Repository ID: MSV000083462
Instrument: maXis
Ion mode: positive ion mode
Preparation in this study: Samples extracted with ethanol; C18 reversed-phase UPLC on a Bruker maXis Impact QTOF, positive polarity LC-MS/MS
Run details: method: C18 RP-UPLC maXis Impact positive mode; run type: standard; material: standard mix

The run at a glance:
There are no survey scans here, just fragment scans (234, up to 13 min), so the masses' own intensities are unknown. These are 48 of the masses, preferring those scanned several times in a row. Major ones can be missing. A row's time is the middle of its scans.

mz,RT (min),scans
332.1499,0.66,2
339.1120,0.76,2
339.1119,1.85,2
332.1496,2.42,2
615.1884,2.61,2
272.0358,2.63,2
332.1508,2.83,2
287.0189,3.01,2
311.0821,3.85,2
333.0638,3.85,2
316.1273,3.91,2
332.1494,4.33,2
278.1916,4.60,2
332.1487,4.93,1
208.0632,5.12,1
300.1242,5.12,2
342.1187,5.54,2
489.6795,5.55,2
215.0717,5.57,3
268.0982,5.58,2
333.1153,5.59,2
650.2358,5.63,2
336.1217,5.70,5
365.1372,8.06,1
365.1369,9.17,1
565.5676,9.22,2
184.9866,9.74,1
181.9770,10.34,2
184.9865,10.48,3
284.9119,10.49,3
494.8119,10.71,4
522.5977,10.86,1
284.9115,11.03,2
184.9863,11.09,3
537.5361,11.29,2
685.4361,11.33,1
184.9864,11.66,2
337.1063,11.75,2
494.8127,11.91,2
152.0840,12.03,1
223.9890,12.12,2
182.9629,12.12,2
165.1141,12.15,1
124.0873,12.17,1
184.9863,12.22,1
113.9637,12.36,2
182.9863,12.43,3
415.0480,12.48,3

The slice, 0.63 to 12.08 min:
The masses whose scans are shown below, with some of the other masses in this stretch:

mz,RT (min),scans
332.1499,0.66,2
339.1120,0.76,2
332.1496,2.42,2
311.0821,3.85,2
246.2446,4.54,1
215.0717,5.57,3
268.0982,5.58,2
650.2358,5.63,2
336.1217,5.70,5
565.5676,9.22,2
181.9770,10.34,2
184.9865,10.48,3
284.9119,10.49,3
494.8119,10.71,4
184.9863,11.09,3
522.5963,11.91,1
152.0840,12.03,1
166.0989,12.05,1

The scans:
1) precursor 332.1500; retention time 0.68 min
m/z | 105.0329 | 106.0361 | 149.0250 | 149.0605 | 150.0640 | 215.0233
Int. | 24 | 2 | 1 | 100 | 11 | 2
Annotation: Diethylene glycol dibenzoate, O=C(OCCOCCOC(=O)c1ccccc1)c1ccccc1; C18H18O5, [M+NH4]+. No standard was run. (p = 0.97).
Candidates for C18H18O5 [M+NH4]+, with the chance of each:
  Diethylene glycol dibenzoate, O=C(OCCOCCOC(=O)c1ccccc1)c1ccccc1: 0.97
  something else: 0.03
Assigned peaks:
  105.0329 C7H5O+ benzoyl
  149.0605 C9H9O2+

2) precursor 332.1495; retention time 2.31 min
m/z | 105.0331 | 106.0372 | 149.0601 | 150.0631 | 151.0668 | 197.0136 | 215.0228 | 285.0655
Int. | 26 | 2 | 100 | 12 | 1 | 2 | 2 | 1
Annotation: Diethylene glycol dibenzoate, O=C(OCCOCCOC(=O)c1ccccc1)c1ccccc1; C18H18O5, [M+NH4]+. No standard was run. (p = 0.97).
Candidates for C18H18O5 [M+NH4]+, with the chance of each:
  Diethylene glycol dibenzoate, O=C(OCCOCCOC(=O)c1ccccc1)c1ccccc1: 0.97
  something else: 0.03
Assigned peaks:
  105.0331 C7H5O+ benzoyl
  149.0601 C9H9O2+

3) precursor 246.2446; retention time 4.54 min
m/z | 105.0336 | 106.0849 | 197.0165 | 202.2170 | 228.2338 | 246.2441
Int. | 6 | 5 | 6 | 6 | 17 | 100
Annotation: Ion formula C14H32NO2+; adduct and structure open. (p = 0.99).
Candidates, with the chance of each:
  Myristic acid, CCCCCCCCCCCCCC(=O)O as [M+NH4]+: 0.26
  2-[decyl(2-hydroxyethyl)amino]ethanol, CCCCCCCCCCN(CCO)CCO as [M+H]+: 0.08
  something else: 0.66
Assigned peaks:
  106.0849 C4H12NO2+
  202.2170 C12H28NO+
  228.2338 C14H30NO+
  246.2441 precursor

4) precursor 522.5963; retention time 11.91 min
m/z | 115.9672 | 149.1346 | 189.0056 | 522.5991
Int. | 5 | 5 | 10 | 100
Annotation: Ion formula probably C36H76N+.

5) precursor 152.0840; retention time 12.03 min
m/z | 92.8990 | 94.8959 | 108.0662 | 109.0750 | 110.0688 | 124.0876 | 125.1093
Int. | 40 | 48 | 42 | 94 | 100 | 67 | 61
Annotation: Ion formula probably C7H10N3O+. This scan alone may not settle the call. Some main peaks are unassigned, so the spectrum may be mixed.

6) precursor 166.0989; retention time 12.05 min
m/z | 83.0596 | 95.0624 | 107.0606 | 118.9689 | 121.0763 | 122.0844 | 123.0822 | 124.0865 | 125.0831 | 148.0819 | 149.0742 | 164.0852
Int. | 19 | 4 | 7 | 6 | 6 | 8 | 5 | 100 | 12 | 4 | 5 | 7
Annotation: Ion C8H12N3O+, likely [M+H]+ of C8H11N3O; structure open. (p = 0.85).
Candidates for C8H11N3O [M+H]+, with the chance of each:
  N-(2,5-dimethylpyrimidin-4-yl)acetamide, CC(=O)Nc1nc(C)ncc1C (in silico): 0.09
  CC(=O)Nc1cnc(C)nc1C (in silico): 0.04
  CC(=O)Nc1nc(C)cnc1C (in silico): 0.04
  something else: 0.83
Assigned peaks:
  83.0596 C4H7N2+
  95.0624 C5H7N2+
  107.0606 C6H7N2+
  121.0763 C7H9N2+
  124.0865 C6H10N3+

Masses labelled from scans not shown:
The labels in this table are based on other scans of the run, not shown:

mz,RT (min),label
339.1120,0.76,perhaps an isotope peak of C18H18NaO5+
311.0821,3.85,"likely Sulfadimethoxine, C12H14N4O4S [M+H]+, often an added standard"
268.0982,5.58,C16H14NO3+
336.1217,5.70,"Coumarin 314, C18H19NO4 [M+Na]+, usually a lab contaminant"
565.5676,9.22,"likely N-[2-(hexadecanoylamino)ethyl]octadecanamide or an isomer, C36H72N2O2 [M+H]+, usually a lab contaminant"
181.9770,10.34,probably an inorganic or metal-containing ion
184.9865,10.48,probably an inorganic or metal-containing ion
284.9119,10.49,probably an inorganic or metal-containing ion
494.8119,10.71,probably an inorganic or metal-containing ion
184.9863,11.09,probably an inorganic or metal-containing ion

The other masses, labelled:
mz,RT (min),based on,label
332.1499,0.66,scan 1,"Diethylene glycol dibenzoate, C18H18O5 [M+NH4]+, usually a lab contaminant"
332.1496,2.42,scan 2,"Diethylene glycol dibenzoate, C18H18O5 [M+NH4]+, usually a lab contaminant"
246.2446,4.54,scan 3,C14H32NO2+
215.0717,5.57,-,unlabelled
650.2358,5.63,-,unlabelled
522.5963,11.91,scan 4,tentatively C36H76N+
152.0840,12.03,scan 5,tentatively C7H10N3O+ (the spectrum may be mixed)
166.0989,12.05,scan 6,probably C8H11N3O [M+H]+